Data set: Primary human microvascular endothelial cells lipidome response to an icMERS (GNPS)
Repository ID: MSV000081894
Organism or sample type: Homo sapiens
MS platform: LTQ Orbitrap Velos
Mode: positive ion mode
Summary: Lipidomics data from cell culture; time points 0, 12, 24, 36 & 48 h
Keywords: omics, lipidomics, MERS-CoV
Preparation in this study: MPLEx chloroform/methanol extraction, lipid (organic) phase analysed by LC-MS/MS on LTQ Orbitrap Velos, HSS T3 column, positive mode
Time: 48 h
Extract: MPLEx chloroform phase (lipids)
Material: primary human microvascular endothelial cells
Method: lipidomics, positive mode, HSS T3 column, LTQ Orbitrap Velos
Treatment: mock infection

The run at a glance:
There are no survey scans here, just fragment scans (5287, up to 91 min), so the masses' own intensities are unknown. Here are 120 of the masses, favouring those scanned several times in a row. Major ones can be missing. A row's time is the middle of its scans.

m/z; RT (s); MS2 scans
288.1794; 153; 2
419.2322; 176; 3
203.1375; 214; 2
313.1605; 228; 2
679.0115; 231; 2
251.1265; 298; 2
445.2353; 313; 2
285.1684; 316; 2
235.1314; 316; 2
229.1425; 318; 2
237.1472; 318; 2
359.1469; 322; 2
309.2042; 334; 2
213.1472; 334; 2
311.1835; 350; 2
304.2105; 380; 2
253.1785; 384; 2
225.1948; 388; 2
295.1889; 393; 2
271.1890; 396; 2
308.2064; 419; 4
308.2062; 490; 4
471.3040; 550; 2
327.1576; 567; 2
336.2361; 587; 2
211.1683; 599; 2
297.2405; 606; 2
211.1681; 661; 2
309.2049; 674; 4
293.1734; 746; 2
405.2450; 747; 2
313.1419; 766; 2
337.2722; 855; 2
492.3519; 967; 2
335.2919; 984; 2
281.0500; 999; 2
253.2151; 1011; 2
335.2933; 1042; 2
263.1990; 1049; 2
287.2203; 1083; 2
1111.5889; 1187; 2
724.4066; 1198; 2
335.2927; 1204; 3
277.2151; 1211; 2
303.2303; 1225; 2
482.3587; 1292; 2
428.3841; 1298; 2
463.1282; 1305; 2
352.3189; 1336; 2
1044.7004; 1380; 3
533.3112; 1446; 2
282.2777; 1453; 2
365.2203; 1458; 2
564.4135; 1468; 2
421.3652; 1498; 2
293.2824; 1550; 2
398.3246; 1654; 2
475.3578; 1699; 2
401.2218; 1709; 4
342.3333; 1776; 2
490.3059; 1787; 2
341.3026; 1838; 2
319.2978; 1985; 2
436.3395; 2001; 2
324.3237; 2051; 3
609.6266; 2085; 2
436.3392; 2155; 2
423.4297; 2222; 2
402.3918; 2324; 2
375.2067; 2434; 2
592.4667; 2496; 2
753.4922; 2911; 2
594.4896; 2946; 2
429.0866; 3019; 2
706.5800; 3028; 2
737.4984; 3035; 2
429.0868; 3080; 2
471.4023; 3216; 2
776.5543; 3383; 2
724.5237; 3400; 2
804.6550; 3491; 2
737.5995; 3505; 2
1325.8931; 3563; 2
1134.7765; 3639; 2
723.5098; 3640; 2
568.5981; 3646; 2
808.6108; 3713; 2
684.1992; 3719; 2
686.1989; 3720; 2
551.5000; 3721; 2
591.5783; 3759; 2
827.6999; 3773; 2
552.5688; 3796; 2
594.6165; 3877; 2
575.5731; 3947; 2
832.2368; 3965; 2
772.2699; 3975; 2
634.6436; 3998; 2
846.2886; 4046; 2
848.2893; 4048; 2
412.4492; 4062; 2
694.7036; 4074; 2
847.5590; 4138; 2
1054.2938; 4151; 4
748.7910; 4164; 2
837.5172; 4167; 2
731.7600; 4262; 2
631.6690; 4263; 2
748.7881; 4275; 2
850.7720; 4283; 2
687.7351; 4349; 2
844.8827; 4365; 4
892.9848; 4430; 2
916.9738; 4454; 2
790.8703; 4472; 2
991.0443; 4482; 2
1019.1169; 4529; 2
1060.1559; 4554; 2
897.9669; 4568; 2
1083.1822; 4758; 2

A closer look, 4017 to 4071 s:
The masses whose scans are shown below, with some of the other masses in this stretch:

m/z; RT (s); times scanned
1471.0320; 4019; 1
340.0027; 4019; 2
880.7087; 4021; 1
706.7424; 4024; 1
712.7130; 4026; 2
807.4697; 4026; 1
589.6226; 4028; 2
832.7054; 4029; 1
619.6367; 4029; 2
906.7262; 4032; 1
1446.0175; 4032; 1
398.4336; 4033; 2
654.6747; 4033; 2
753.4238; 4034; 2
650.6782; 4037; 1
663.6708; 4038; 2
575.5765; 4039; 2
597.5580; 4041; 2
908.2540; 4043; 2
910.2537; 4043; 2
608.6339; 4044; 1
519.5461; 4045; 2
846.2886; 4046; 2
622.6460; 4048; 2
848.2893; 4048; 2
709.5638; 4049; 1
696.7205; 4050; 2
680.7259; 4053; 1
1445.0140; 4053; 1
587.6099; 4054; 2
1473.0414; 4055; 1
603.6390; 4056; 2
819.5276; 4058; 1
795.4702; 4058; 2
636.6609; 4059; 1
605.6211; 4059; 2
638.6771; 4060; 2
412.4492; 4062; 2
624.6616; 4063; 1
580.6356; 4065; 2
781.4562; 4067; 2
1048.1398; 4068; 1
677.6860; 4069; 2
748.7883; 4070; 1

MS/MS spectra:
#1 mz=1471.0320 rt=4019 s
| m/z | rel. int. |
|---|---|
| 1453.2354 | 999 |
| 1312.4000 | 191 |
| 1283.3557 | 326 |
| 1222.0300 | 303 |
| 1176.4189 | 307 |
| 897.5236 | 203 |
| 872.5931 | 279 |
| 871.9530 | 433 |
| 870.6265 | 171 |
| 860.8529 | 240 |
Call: Tentative composition C81H150NO17P2+. Some main peaks are unassigned, so the spectrum may be mixed.

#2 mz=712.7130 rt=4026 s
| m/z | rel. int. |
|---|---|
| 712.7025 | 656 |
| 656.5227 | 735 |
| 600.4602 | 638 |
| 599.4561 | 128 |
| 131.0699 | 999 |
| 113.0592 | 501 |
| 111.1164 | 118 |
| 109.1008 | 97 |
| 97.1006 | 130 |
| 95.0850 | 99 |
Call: Fragments with one fitting formula: 131.0699 C6H11O3+, 113.0592 C6H9O2+, 111.1164 C8H15+, 109.1008 C8H13+, 97.1006 C7H13+, 95.0850 C7H11+. Formula: undetermined. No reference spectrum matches.

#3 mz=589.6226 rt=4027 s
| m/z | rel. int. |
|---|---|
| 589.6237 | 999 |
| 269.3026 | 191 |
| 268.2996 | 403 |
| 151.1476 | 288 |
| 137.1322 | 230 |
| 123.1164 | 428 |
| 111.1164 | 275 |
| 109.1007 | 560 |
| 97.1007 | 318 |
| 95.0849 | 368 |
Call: Fragments with one fitting formula: 151.1476 C11H19+, 137.1322 C10H17+, 123.1164 C9H15+, 111.1164 C8H15+, 109.1007 C8H13+, 97.1007 C7H13+, 95.0849 C7H11+. Formula: undetermined. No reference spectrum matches.

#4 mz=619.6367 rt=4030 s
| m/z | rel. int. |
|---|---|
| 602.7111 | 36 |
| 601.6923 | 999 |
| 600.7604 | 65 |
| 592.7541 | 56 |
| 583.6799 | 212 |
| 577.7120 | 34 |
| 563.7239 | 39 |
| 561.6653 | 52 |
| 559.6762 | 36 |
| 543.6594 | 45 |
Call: Reads as inorganic or metal-containing ion. Estimated probability 0.65.

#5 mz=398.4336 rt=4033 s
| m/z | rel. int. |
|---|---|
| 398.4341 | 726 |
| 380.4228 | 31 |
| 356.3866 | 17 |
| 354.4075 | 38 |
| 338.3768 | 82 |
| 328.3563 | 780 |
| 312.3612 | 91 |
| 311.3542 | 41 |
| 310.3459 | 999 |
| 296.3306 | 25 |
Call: Composition C26H56NO+; not identified further. Estimated probability 0.99.
Fragment ions: 310.3459 C21H44N+ loss of C5H12O | 312.3612 C21H46N+ loss of C5H10O | 328.3563 C21H46NO+ loss of C5H10 | 338.3768 C23H48N+ loss of C3H8O | 398.4341 C26H56NO+ (precursor)

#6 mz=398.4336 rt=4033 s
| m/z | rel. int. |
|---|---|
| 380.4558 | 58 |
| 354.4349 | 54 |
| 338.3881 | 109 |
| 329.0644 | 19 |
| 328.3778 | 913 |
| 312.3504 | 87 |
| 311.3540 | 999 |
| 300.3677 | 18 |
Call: Tentative composition C26H56NO+. Estimated probability 0.74.

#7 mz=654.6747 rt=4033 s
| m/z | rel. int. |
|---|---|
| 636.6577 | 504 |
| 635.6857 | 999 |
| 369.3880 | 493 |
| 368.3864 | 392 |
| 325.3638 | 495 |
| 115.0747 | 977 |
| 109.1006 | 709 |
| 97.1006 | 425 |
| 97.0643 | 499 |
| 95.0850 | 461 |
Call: Tentative composition C42H88NO3+. A better scan would help confirm this.

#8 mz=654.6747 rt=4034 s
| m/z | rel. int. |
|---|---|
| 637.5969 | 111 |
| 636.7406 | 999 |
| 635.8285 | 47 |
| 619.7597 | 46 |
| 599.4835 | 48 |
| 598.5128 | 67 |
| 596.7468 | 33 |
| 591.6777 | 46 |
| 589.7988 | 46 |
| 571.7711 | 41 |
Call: Reads as inorganic or metal-containing ion. Estimated probability 0.65.

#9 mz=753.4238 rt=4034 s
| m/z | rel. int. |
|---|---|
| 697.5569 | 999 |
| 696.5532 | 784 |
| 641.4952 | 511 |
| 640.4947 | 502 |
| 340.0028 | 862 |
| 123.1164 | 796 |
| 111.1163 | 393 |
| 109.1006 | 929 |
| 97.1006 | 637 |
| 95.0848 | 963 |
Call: Fragments with one fitting formula: 123.1164 C9H15+, 111.1163 C8H15+, 109.1006 C8H13+, 97.1006 C7H13+, 95.0848 C7H11+. Formula: undetermined. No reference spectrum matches.

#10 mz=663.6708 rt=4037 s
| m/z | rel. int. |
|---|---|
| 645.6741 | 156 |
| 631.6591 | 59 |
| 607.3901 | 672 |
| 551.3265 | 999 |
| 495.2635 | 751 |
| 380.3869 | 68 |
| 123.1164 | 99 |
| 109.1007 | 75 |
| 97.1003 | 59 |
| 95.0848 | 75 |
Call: Fragments with one fitting formula: 123.1164 C9H15+, 109.1007 C8H13+, 97.1003 C7H13+, 95.0848 C7H11+. Formula: undetermined. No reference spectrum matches.

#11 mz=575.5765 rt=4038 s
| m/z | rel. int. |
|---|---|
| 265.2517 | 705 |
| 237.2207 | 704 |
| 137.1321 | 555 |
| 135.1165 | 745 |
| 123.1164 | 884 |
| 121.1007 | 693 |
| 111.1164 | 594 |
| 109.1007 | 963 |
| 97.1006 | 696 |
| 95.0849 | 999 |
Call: Fragments with one fitting formula: 137.1321 C10H17+, 135.1165 C10H15+, 123.1164 C9H15+, 121.1007 C9H13+, 111.1164 C8H15+, 109.1007 C8H13+, 97.1006 C7H13+, 95.0849 C7H11+. Formula: undetermined. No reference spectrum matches.

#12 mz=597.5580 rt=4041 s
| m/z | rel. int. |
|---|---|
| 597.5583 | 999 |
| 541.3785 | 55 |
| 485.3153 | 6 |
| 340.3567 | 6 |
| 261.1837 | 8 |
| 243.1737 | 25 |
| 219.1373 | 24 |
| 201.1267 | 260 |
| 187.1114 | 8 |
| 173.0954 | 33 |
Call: Formula candidates: C41H73O2+ 0.89. Top candidate: [M+H]+ of C41H72O2. If C41H73O2+: assigned product ions: 243.1737 C17H23O+, 219.1373 C14H19O2+, 201.1267 C14H17O+, 173.0954 C12H13O+. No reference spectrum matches.

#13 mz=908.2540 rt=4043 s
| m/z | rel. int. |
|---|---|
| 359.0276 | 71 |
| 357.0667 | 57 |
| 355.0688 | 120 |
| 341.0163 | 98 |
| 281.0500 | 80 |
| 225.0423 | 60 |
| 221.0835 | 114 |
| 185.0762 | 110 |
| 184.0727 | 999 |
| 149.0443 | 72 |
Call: Reads as siloxane background ion. A better scan would help confirm this. Estimated probability 0.93.

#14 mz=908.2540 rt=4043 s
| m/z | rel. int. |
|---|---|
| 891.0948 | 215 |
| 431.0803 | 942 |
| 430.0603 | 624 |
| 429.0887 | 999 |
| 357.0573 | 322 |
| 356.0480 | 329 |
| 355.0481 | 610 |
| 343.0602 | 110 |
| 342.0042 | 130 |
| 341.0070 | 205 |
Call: Reads as siloxane background ion. A better scan would help confirm this. Estimated probability 0.93.

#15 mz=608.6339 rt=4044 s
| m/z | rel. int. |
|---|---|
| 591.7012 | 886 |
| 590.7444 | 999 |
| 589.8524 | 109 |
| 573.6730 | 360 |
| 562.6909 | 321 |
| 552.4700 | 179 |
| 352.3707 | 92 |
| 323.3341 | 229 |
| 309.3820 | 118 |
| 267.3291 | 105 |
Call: Reads as inorganic or metal-containing ion. Estimated probability 0.65.

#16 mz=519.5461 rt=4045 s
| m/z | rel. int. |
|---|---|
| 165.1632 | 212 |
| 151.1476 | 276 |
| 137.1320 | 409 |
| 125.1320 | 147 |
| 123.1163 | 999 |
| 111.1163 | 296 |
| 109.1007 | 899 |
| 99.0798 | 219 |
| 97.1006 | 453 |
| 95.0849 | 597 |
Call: Likely formula C36H70O ([M+H]+, ion C36H71O+). Estimated probability 0.77.
Candidates for C36H70O [M+H]+, with the chance of each: hexatriacont-27-en-2-one, CCCCCCCCC=CCCCCCCCCCCCCCCCCCCCCCCCCC(C)=O: 14% | hexatriacont-27-en-18-one, CCCCCCCCC=CCCCCCCCCC(=O)CCCCCCCCCCCCCCCCC: 4% | none of these: 82%
Fragment ions: 95.0849 C7H11+ | 97.1006 C7H13+ | 99.0798 C6H11O+ | 109.1007 C8H13+ | 111.1163 C8H15+ | 123.1163 C9H15+ | 125.1320 C9H17+ | 137.1320 C10H17+ | 151.1476 C11H19+ | 165.1632 C12H21+

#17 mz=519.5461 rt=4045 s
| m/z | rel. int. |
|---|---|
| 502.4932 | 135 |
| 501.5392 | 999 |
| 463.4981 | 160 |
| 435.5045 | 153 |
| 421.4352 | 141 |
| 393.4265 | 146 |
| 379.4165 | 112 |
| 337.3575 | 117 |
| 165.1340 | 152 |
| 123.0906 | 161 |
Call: Tentative composition C36H71O+. A better scan would help confirm this.

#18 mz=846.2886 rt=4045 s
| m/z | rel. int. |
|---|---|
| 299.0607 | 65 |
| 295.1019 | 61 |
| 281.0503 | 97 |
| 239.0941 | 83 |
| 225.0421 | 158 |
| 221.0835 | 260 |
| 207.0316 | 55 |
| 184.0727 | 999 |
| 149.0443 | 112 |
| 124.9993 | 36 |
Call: Reads as siloxane background ion. Estimated probability 0.95.

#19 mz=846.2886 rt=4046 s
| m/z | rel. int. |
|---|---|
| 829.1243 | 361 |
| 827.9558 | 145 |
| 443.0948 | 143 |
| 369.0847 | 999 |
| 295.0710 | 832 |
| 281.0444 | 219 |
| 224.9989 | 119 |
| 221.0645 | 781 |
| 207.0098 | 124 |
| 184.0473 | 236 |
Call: Reads as siloxane background ion. A better scan would help confirm this. Estimated probability 0.93.

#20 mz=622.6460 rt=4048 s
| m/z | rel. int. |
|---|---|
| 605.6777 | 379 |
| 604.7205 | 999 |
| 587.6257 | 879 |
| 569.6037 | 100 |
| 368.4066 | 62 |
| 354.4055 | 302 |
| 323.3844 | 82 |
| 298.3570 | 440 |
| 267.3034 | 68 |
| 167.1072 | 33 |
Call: Composition C41H84NO2+; not identified further. A better scan would help confirm this. Some main peaks are unassigned, so the spectrum may be mixed.

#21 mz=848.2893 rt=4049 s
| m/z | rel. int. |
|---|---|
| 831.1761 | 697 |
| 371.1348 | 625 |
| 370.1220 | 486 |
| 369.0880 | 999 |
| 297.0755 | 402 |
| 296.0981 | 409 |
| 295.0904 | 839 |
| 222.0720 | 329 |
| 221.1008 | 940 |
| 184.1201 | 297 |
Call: Reads as siloxane background ion. A better scan would help confirm this. Estimated probability 0.93.

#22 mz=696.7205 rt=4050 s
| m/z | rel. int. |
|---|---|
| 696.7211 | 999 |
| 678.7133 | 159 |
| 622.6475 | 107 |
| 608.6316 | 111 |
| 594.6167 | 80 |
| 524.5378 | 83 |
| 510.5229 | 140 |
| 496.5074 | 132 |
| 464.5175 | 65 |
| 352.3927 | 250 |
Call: Reads as inorganic or metal-containing ion. Estimated probability 0.80.

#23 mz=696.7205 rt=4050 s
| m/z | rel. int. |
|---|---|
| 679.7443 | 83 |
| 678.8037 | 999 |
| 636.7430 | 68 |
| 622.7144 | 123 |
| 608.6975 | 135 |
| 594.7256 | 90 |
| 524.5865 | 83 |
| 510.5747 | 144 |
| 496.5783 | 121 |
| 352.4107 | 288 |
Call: Reads as inorganic or metal-containing ion. Estimated probability 0.65.

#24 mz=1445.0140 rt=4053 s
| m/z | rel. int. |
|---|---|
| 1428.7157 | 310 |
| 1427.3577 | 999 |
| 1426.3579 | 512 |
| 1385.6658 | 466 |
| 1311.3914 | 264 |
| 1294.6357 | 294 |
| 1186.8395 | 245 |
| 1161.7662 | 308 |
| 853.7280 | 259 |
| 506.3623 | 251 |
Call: Tentative composition C79H148NO17P2+.

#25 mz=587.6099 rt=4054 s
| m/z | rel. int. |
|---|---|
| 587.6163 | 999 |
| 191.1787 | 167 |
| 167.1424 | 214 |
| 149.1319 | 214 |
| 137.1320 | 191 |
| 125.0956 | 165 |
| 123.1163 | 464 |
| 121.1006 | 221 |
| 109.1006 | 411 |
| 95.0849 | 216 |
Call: Formula candidates: C41H79O+ 0.78. If C41H79O+: peaks explained: 191.1787 C14H23+, 167.1424 C11H19O+, 149.1319 C11H17+, 137.1320 C10H17+, 125.0956 C8H13O+, 123.1163 C9H15+, 121.1006 C9H13+, 109.1006 C8H13+, 95.0849 C7H11+. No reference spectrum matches.

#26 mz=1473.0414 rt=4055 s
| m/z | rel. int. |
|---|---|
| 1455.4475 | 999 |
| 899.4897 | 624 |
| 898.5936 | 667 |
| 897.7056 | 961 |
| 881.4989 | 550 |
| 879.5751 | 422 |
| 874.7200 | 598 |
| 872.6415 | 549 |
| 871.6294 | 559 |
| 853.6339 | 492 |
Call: Tentative composition C81H150NO17P2+. The selected precursor is its M+2 isotope peak.

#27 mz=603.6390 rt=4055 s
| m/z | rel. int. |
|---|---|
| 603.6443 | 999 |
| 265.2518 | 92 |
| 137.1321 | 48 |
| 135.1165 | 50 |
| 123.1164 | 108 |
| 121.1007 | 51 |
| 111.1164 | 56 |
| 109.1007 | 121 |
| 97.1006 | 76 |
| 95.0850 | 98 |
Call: Formula candidates: C42H83O+ 0.64. Top candidate: [M+H]+ of C42H82O. If C42H83O+: fragments: 265.2518 C18H33O+, 137.1321 C10H17+, 135.1165 C10H15+, 123.1164 C9H15+, 121.1007 C9H13+, 111.1164 C8H15+, 109.1007 C8H13+, 97.1006 C7H13+, 95.0850 C7H11+. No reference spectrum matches.

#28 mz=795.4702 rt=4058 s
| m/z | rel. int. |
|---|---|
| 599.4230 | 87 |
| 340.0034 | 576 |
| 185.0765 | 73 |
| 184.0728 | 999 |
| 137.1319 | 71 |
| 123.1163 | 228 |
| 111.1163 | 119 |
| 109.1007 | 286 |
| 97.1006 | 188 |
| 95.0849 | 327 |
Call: Fragments with one fitting formula: 137.1319 C10H17+, 123.1163 C9H15+, 111.1163 C8H15+, 109.1007 C8H13+, 97.1006 C7H13+, 95.0849 C7H11+. Formula: undetermined. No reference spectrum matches.

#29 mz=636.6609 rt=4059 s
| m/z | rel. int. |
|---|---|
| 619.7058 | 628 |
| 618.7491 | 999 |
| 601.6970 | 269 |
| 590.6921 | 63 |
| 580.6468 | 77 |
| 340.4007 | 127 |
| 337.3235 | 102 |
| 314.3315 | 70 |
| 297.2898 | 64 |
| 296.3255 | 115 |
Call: Composition C42H86NO2+; not identified further. A better scan would help confirm this.

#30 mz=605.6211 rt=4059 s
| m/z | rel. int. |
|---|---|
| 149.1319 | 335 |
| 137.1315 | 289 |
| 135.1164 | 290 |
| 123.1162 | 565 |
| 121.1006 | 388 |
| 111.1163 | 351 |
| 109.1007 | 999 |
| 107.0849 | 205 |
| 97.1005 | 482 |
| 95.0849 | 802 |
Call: Likely formula C41H80O2 ([M+H]+, ion C41H81O2+). Estimated probability 0.76.
Fragment ions: 95.0849 C7H11+ | 97.1005 C7H13+ | 107.0849 C8H11+ | 109.1007 C8H13+ | 111.1163 C8H15+ | 121.1006 C9H13+ | 123.1162 C9H15+ | 135.1164 C10H15+ | 137.1315 C10H17+ | 149.1319 C11H17+

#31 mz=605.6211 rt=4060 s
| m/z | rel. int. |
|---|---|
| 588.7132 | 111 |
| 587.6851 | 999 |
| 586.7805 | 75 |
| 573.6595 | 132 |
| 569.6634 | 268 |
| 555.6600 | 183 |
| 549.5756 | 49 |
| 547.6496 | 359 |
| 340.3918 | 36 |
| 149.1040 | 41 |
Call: Reads as inorganic or metal-containing ion. Estimated probability 0.65.

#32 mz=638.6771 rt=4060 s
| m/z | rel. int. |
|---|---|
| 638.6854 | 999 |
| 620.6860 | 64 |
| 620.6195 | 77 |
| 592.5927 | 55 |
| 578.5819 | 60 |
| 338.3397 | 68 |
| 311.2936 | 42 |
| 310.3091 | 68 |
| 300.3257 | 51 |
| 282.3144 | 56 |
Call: Formula: undetermined. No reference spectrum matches.

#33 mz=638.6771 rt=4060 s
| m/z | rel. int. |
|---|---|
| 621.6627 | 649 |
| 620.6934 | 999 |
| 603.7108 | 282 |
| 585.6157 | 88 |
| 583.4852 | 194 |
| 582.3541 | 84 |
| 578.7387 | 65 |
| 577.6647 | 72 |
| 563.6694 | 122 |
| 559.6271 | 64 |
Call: Tentative composition C42H88NO2+.

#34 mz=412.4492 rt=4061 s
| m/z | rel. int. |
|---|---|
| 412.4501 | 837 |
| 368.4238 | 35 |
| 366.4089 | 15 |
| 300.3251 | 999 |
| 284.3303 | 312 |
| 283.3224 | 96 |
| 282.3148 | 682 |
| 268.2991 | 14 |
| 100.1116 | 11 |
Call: Likely formula C27H58NO ([M]+, ion C27H58NO+). Estimated probability 0.92. Class: Organonitrogen compounds.
Fragment ions: 282.3148 C19H40N+ loss of C8H18O | 284.3303 C19H42N+ loss of C8H16O | 300.3251 C19H42NO+ loss of C8H16 | 412.4501 C27H58NO+ (precursor)

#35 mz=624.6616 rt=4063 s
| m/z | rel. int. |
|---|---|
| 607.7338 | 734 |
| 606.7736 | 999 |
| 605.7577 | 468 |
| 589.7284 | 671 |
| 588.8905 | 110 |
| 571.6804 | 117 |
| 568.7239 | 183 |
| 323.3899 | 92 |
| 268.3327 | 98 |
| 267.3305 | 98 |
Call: Reads as inorganic or metal-containing ion. A better scan would help confirm this. Estimated probability 0.78.

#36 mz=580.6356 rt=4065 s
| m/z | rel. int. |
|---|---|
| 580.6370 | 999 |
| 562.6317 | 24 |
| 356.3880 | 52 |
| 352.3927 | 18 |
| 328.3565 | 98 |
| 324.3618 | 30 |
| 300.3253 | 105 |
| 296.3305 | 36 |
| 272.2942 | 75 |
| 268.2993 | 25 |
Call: Likely formula C39H81NO ([M+H]+, ion C39H82NO+). Estimated probability 0.71.
Fragment ions: 268.2993 C18H38N+ | 272.2942 C17H38NO+ | 296.3305 C20H42N+ | 300.3253 C19H42NO+ | 324.3618 C22H46N+ | 328.3565 C21H46NO+ | 352.3927 C24H50N+ | 356.3880 C23H50NO+ | 580.6370 C39H82NO+ (precursor)

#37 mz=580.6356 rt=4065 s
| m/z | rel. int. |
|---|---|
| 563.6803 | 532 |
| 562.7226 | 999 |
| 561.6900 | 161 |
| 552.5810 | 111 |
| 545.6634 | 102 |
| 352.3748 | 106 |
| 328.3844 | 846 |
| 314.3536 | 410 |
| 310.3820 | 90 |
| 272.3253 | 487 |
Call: Composition C39H82NO+; not identified further. A better scan would help confirm this.

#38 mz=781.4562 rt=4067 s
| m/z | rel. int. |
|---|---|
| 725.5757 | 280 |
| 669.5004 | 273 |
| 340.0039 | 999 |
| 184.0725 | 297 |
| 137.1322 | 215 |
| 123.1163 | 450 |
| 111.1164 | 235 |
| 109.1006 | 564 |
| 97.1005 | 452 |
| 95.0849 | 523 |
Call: Fragments with one fitting formula: 137.1322 C10H17+, 123.1163 C9H15+, 111.1164 C8H15+, 109.1006 C8H13+, 97.1005 C7H13+, 95.0849 C7H11+. Formula: undetermined. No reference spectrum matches.

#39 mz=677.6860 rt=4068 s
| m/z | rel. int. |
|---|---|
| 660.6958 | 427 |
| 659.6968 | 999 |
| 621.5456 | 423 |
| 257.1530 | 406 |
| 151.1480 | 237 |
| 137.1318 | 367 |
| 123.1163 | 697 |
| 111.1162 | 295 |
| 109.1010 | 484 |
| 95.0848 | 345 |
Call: Tentative composition C44H89N2O2+. A better scan would help confirm this.

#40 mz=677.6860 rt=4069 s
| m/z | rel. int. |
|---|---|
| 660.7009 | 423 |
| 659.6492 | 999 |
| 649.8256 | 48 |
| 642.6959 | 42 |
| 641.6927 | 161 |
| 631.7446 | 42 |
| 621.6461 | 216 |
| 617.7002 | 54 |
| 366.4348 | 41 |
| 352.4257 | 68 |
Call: Reads as inorganic or metal-containing ion. Estimated probability 0.65.

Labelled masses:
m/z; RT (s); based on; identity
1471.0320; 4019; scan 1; tentatively C81H150NO17P2+ (the spectrum may be mixed)
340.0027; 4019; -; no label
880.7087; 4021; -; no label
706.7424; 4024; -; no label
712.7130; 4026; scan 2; no label
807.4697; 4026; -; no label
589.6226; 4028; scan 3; no label
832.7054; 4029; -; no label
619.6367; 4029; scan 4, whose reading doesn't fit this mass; no label
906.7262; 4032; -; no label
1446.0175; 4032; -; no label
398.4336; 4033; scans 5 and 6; C26H56NO+
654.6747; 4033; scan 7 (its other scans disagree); tentatively C42H88NO3+
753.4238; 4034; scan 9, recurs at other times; no label (perhaps background, or a peak's tail)
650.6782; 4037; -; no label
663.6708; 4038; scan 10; no label
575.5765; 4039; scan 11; no label
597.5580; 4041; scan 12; no label
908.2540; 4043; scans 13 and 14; probably a siloxane background ion
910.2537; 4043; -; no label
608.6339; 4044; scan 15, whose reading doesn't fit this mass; no label
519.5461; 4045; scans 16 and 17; probably C36H70O [M+H]+
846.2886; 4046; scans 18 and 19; probably a siloxane background ion
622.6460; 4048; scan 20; probably C41H84NO2+ (the spectrum may be mixed)
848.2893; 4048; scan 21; probably a siloxane background ion
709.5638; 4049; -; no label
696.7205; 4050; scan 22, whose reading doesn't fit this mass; no label
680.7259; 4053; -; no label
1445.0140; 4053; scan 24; tentatively C79H148NO17P2+
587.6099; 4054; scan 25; no label
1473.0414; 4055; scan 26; perhaps an isotope peak of C81H150NO17P2+
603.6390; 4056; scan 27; no label
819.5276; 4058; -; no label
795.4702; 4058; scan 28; no label
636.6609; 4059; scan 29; probably C42H86NO2+
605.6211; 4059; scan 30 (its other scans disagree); probably C41H80O2 [M+H]+
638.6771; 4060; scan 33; tentatively C42H88NO2+
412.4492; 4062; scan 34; probably C27H58NO [M]+
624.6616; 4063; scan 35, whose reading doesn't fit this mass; no label
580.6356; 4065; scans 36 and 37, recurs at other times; probably C39H81NO [M+H]+ (perhaps background, or a peak's tail)
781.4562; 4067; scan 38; no label
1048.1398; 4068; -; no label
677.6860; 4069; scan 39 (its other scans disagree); tentatively C44H89N2O2+
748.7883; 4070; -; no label